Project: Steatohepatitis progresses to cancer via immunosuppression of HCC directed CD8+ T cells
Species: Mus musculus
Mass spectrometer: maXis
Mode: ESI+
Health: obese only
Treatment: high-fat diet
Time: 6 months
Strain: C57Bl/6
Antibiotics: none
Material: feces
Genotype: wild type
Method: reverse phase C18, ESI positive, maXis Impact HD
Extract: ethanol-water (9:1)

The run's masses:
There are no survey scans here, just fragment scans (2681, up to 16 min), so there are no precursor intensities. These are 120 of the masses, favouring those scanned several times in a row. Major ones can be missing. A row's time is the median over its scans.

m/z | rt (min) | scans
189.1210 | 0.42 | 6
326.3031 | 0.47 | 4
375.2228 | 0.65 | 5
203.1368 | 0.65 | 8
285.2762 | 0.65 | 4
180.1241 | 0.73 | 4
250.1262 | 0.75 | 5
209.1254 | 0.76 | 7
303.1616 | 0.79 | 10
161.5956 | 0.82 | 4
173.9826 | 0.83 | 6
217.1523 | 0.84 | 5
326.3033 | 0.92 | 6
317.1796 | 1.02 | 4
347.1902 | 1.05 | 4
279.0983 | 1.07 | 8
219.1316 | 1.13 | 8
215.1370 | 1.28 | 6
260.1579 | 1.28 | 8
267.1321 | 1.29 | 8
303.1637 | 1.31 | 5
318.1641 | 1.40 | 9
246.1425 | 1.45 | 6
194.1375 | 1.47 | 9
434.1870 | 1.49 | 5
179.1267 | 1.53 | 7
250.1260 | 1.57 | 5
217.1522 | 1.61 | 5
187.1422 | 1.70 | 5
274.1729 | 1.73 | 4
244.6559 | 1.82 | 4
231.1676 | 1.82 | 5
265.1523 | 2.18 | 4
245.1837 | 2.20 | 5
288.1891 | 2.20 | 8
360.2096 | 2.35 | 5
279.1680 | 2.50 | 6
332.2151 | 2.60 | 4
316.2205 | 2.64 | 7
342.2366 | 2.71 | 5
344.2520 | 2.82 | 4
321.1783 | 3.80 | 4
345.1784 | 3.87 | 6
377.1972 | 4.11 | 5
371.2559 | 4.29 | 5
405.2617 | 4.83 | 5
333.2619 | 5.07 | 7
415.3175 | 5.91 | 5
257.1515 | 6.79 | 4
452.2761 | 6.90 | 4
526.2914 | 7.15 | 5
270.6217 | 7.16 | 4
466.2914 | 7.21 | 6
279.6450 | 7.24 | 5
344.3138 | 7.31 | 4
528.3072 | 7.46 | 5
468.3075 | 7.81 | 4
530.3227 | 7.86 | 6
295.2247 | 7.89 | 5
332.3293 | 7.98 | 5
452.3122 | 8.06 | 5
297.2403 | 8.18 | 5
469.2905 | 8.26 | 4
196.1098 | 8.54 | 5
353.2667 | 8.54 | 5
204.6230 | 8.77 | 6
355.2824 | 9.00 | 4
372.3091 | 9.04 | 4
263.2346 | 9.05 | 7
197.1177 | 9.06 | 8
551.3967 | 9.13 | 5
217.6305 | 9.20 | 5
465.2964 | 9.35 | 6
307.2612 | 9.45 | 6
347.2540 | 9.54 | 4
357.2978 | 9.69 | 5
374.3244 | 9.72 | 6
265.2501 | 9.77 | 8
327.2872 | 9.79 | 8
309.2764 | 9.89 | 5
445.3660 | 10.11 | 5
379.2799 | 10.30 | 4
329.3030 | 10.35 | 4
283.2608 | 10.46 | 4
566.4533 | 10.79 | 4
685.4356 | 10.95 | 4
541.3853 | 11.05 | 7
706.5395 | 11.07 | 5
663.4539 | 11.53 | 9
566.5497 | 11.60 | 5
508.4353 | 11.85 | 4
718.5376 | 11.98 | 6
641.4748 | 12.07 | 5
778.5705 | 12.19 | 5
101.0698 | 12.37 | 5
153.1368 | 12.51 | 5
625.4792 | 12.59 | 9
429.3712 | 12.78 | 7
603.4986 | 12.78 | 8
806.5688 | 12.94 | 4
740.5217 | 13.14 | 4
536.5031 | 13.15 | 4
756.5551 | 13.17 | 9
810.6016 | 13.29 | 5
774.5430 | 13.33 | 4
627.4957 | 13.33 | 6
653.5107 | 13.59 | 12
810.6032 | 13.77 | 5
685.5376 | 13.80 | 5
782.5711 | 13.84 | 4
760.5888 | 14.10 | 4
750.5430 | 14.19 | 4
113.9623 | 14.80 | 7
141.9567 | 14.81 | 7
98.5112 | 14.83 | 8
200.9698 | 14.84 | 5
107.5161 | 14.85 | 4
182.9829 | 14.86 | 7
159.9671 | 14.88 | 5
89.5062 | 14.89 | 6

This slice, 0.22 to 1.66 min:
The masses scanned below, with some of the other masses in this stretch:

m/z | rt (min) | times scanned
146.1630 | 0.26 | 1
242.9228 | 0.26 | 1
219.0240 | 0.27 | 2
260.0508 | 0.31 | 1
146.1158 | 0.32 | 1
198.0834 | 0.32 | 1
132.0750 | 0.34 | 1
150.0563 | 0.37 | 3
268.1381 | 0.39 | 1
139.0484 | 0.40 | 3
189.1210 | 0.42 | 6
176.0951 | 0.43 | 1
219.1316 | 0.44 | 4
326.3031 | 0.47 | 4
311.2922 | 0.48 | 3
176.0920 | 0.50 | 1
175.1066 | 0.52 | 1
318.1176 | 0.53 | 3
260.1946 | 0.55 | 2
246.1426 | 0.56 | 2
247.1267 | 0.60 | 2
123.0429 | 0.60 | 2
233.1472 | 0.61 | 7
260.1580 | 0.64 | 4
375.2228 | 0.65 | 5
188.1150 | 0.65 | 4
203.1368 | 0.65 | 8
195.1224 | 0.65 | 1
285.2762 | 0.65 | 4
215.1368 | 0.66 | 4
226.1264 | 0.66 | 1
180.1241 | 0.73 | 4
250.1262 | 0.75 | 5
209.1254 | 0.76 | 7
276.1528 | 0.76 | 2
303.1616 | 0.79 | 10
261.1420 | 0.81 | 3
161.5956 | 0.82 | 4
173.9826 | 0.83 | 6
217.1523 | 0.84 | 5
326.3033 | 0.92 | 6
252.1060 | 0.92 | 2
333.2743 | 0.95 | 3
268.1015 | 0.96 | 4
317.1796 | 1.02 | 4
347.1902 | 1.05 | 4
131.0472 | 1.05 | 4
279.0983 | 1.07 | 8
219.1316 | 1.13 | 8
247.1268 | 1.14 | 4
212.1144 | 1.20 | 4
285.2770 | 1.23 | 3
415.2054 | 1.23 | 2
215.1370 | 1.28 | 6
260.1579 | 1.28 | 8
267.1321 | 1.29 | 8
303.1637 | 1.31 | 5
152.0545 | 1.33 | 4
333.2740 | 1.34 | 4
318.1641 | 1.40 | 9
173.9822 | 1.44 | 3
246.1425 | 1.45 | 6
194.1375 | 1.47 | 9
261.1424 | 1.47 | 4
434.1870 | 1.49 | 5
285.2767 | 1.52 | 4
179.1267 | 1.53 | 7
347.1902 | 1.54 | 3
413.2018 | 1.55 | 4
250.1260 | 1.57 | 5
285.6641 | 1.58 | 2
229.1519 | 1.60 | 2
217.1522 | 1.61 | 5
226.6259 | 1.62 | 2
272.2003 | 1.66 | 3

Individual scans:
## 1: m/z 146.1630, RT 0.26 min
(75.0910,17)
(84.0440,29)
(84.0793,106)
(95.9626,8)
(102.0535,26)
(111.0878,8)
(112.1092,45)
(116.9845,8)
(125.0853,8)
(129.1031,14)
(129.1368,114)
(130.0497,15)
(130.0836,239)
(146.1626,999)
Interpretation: The ion is C7H20N3+.

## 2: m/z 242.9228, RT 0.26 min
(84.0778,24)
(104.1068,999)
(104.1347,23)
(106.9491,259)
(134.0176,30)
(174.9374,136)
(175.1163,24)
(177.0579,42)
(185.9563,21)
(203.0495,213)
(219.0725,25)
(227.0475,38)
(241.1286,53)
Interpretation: Reads as inorganic or metal-containing ion. This scan alone may not settle the call. Confidence 0.69.

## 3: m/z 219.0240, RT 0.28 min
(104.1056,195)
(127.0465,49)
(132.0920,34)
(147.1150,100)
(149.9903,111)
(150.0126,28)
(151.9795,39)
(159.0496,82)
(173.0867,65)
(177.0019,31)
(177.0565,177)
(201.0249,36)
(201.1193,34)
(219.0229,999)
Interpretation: Reads as inorganic or metal-containing ion. This scan alone may not settle the call. Confidence 0.64.

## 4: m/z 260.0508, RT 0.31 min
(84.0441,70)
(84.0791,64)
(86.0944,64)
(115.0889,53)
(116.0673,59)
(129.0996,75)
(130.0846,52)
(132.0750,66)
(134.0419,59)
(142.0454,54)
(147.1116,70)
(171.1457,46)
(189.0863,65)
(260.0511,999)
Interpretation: Best ion formula, uncertain: C6H15NO8P+. This scan alone may not settle the call.

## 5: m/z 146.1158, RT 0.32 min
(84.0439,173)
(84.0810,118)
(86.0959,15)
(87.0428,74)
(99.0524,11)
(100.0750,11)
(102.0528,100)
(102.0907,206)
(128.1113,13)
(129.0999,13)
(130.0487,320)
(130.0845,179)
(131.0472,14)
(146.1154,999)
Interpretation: The ion is C7H16NO2+. Confidence 1.00.
Annotated peaks:
- 84.0439 C4H6NO+
- 84.0810 C5H10N+
- 86.0959 C5H12N+
- 87.0428 C4H7O2+
- 102.0528 C4H8NO2+
- 102.0907 C5H12NO+
- 130.0845 C6H12NO2+
- 146.1154 C7H16NO2+ precursor

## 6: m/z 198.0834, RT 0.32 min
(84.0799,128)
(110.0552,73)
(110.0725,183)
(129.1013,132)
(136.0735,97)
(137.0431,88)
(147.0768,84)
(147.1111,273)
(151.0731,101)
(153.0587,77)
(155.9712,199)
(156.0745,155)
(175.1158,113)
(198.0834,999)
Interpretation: The ion is C6H13N3NaO3+. This scan alone may not settle the call.

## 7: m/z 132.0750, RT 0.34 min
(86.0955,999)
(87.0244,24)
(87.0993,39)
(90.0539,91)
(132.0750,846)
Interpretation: Best ion formula, uncertain: C4H10N3O2+. This scan alone may not settle the call.

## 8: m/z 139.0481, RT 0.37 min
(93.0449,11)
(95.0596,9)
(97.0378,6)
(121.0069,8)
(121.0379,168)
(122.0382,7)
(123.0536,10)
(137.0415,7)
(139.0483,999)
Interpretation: Ion C6H7N2O2+, likely [M+H]+ of C6H6N2O2; structure open. Confidence 0.78.
Annotated peaks:
- 93.0449 C5H5N2+
- 95.0596 C5H7N2+
- 121.0379 C6H5N2O+
Chance of each structure for C6H6N2O2 [M+H]+:
- 2-aminonicotinic acid, Nc1ncccc1C(=O)O: 0.17
- Urocanic acid, O=C(O)C=Cc1cnc[nH]1: 0.10
- 4-aminonicotinic acid, Nc1ccncc1C(=O)O: 0.09
- other: 0.64

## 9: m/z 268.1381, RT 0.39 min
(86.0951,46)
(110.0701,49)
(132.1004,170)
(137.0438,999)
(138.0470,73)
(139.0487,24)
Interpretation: Best ion formula, uncertain: C10H22NO7+. This ion alone may not settle the call. Confidence 0.62.
Annotated peaks:
- 86.0951 C5H12N+
- 132.1004 C6H14NO2+
- 137.0438 C4H9O5+

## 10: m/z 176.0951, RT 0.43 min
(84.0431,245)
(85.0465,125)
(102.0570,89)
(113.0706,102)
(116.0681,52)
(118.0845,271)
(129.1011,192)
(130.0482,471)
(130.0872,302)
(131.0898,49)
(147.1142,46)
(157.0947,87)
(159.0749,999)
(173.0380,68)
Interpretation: No formula scored well. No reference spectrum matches.

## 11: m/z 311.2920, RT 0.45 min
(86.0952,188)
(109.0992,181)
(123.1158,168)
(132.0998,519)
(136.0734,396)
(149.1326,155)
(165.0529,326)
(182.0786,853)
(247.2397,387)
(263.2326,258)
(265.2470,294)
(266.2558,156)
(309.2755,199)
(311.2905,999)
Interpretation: Losses from the precursor: C2H6O to 265.2470. Fragments with one fitting formula: 123.1158 C9H15+, 86.0952 C5H12N+. Possible markers: 86.0952 (leucine or isoleucine immonium). No formula scored well. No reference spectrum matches.

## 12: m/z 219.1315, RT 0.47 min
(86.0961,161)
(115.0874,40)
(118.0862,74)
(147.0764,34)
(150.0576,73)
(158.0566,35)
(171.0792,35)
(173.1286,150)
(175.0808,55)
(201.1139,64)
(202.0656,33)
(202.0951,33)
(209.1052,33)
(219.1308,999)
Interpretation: The ion is C9H19N2O4+. This scan alone may not settle the call.

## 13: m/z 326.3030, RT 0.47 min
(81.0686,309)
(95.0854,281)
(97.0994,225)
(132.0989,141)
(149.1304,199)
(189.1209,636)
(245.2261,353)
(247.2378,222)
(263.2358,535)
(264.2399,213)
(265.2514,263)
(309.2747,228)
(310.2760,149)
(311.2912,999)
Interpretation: The ion is C20H40NO2+. Confidence 0.95.
Annotated peaks:
- 81.0686 C6H9+
- 95.0854 C7H11+
- 97.0994 C7H13+
- 149.1304 C11H17+
- 245.2261 C18H29+
- 247.2378 C18H31+
- 263.2358 C18H31O+
- 265.2514 C18H33O+
- 309.2747 C20H37O2+

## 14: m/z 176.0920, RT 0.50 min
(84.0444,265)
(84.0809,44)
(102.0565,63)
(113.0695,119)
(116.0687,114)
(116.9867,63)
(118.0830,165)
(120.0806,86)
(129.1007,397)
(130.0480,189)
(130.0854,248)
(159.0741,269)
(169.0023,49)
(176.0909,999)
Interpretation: Best ion formula, uncertain: C7H14NO4+. This scan alone may not settle the call.

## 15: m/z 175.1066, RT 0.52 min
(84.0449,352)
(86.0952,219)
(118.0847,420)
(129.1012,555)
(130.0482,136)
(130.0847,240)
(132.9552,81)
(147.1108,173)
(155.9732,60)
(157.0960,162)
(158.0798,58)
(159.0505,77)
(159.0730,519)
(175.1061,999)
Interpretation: Ion C7H15N2O3+, likely [M+H]+ of C7H14N2O3; structure open. This scan alone may not settle the call. Confidence 0.73.
Annotated peaks:
- 84.0449 C4H6NO+
- 86.0952 C5H12N+
- 118.0847 C5H12NO2+
- 129.1012 C6H13N2O+
- 130.0482 C5H8NO3+
- 130.0847 C6H12NO2+
- 147.1108 C6H15N2O2+
- 157.0960 C7H13N2O2+
- 158.0798 C7H12NO3+
- 175.1061 C7H15N2O3+ precursor

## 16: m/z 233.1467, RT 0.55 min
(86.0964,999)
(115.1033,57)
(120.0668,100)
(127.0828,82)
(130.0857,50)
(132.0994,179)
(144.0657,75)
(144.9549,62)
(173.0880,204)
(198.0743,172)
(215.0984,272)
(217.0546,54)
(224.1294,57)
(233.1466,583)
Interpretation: Best ion formula, uncertain: C10H21N2O4+. This scan alone may not settle the call. Confidence 0.80.
Annotated peaks:
- 86.0964 C5H12N+
- 130.0857 C6H12NO2+
- 132.0994 C6H14NO2+
- 144.0657 C6H10NO3+
- 233.1466 C10H21N2O4+ precursor

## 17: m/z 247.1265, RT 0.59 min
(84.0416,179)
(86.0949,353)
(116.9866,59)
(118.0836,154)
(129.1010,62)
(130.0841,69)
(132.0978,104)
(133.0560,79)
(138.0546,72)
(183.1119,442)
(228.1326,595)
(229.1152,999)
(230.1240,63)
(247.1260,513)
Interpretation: Tentatively H-glu-val-oh, CC(C)C(NC(=O)C(N)CCC(=O)O)C(=O)O or a related isomer (C10H18N2O5, [M+H]+). Confidence 0.54.
Annotated peaks:
- 86.0949 C5H12N+
- 118.0836 C5H12NO2+
- 129.1010 C6H13N2O+
- 130.0841 C6H12NO2+
- 138.0546 C7H8NO2+
- 183.1119 C9H15N2O2+
- 229.1152 C10H17N2O4+
- 247.1260 C10H19N2O5+ precursor

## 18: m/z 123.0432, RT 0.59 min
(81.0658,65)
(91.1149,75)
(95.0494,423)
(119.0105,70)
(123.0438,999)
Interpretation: Ion C7H7O2+, likely [M+H]+ of C7H6O2; structure open. Confidence 0.77.
Annotated peaks:
- 95.0494 C6H7O+
- 123.0438 C7H7O2+ precursor
Chance of each structure for C7H6O2 [M+H]+:
- 3-Hydroxybenzaldehyde, O=Cc1cccc(O)c1: 0.34
- 4-hydroxybenzaldehyde, O=Cc1ccc(O)cc1: 0.08
- other: 0.58

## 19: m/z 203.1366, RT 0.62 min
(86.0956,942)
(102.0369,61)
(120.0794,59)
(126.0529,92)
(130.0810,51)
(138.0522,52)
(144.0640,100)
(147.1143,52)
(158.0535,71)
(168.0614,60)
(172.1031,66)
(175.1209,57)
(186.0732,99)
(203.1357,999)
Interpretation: Ion C9H19N2O3+, likely [M+H]+ of C9H18N2O3; structure open. This scan alone may not settle the call. Confidence 0.89.
Annotated peaks:
- 86.0956 C5H12N+
- 120.0794 C8H10N+
- 126.0529 C6H8NO2+
- 144.0640 C6H10NO3+
- 203.1357 C9H19N2O3+ precursor

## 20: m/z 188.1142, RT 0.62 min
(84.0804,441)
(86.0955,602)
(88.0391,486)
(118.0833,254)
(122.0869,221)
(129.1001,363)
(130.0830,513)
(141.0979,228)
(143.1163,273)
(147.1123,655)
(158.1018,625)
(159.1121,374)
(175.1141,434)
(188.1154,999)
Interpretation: Losses from the precursor: CH2O to 158.1018. Fragments with one fitting formula: 86.0955 C5H12N+, 84.0804 C5H10N+. Possible markers: 86.0955 (leucine or isoleucine immonium), 84.0804 (lysine or pipecolate immonium). No formula scored well. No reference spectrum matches.

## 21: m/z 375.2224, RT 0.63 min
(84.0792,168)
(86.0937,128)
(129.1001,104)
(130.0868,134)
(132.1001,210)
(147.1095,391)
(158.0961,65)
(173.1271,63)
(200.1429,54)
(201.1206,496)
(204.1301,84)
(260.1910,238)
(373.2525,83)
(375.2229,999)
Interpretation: Best ion formula, uncertain: C16H31N4O6+.

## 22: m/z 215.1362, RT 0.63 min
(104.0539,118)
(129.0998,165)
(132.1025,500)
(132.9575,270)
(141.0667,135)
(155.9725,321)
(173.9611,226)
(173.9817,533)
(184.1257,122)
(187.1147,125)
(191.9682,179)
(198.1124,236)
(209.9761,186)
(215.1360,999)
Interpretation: Best ion formula, uncertain: C10H19N2O3+. This scan alone may not settle the call.

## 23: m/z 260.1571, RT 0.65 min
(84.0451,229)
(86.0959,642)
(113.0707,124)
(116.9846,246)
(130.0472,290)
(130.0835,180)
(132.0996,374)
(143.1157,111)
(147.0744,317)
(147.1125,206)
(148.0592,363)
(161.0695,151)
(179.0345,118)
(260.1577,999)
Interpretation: Best ion formula, uncertain: C11H22N3O4+. Confidence 0.56.
Annotated peaks:
- 84.0451 C4H6NO+
- 86.0959 C5H12N+
- 113.0707 C5H9N2O+
- 130.0472 C5H8NO3+
- 130.0835 C6H12NO2+
- 132.0996 C6H14NO2+
- 143.1157 C7H15N2O+
- 147.0744 C5H11N2O3+
- 147.1125 C6H15N2O2+
- 148.0592 C5H10NO4+
- 161.0695 C9H9N2O+
- 260.1577 C11H22N3O4+ precursor

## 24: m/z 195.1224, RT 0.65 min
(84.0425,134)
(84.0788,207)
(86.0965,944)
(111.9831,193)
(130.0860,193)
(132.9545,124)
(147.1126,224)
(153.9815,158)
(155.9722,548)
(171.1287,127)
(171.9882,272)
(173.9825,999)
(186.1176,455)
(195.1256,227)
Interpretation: Fragments with one fitting formula: 86.0965 C5H12N+, 84.0788 C5H10N+. Possible markers: 86.0965 (leucine or isoleucine immonium), 84.0788 (lysine or pipecolate immonium). No formula scored well. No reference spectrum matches.

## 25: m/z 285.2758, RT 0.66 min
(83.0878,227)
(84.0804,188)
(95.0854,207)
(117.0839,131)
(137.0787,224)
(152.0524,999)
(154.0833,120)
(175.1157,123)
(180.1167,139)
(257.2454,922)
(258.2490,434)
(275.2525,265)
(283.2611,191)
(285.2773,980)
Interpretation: Fragments with one fitting formula: 84.0804 C5H10N+. Possible markers: 84.0804 (lysine or pipecolate immonium). No formula scored well. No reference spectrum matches.

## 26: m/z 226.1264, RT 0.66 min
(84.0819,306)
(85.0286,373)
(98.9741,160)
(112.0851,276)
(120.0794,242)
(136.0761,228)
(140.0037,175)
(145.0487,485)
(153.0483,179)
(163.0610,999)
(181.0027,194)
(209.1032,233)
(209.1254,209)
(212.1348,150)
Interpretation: Best ion formula, uncertain: C8H20NO6+. This scan alone may not settle the call.

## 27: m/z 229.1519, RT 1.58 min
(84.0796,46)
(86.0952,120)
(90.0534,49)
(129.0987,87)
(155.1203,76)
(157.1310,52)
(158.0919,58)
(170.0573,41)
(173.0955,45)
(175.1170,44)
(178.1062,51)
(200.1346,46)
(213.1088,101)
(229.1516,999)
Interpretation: Best ion formula, uncertain: C11H21N2O3+. This scan alone may not settle the call.

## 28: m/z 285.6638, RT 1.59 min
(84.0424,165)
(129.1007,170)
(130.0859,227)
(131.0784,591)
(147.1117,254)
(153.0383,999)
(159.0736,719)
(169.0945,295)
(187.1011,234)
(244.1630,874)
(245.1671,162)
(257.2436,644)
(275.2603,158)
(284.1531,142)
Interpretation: No formula scored well. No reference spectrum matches.

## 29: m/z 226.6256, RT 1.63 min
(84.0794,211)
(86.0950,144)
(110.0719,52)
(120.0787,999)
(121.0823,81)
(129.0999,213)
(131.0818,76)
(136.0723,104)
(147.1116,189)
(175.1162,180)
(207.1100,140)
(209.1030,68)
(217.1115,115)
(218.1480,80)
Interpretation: No formula scored well. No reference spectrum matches.

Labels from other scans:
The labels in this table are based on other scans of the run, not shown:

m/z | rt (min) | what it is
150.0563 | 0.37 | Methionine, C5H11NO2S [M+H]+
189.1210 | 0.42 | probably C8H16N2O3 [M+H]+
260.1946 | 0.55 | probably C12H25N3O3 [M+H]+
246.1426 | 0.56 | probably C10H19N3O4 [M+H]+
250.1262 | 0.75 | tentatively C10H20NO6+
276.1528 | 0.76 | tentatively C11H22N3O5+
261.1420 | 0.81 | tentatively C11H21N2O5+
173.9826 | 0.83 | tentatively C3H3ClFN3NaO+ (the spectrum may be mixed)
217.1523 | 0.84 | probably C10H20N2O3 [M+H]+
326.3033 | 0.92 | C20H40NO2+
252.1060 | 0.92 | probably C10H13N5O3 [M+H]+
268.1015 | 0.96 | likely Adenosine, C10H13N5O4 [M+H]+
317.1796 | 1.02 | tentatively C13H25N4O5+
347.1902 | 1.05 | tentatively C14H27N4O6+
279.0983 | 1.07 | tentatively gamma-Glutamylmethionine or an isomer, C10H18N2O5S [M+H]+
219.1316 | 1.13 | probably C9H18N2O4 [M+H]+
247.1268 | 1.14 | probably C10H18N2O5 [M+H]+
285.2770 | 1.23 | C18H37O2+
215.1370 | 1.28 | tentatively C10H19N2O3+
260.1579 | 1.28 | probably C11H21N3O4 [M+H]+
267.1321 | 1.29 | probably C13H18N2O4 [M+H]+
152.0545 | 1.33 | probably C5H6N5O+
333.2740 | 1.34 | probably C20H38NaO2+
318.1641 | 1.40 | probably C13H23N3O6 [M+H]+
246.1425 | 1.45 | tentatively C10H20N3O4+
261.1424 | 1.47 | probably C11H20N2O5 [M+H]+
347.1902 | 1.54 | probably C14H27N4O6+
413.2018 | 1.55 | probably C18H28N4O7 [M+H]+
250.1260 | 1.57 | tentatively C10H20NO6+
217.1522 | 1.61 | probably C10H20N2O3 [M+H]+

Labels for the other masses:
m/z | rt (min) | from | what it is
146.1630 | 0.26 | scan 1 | probably C7H20N3+
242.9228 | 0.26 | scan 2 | probably an inorganic or metal-containing ion
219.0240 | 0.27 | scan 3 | probably an inorganic or metal-containing ion
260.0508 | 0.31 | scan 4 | tentatively C6H15NO8P+
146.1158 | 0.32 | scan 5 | C7H16NO2+
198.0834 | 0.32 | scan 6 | probably C6H13N3NaO3+
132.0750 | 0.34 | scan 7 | tentatively C4H10N3O2+
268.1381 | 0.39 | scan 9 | tentatively C10H22NO7+
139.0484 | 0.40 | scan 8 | probably C6H6N2O2 [M+H]+
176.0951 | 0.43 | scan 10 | unknown
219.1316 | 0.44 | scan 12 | probably C9H19N2O4+
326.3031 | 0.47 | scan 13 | C20H40NO2+
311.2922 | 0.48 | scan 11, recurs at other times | unknown (perhaps background, or a peak's tail)
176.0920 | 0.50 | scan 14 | tentatively C7H14NO4+
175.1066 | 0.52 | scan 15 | probably C7H14N2O3 [M+H]+
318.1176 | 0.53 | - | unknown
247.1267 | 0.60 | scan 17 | tentatively H-glu-val-oh or an isomer, C10H18N2O5 [M+H]+
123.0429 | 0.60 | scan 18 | probably C7H6O2 [M+H]+
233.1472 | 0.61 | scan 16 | tentatively C10H21N2O4+
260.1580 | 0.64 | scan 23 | tentatively C11H22N3O4+
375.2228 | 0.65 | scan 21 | tentatively C16H31N4O6+
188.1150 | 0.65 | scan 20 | unknown
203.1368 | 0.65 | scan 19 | probably C9H18N2O3 [M+H]+
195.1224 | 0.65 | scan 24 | unknown
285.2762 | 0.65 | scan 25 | unknown
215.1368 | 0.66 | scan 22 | tentatively C10H19N2O3+
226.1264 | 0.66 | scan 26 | tentatively C8H20NO6+
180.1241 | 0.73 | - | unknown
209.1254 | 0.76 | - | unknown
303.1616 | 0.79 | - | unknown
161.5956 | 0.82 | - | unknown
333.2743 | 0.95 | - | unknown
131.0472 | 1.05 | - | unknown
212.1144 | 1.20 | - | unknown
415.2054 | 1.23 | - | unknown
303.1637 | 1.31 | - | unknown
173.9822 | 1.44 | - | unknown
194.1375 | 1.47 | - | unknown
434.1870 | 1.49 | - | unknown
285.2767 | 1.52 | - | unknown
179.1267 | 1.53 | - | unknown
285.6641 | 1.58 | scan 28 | unknown
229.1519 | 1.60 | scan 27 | tentatively C11H21N2O3+
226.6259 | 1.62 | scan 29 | unknown
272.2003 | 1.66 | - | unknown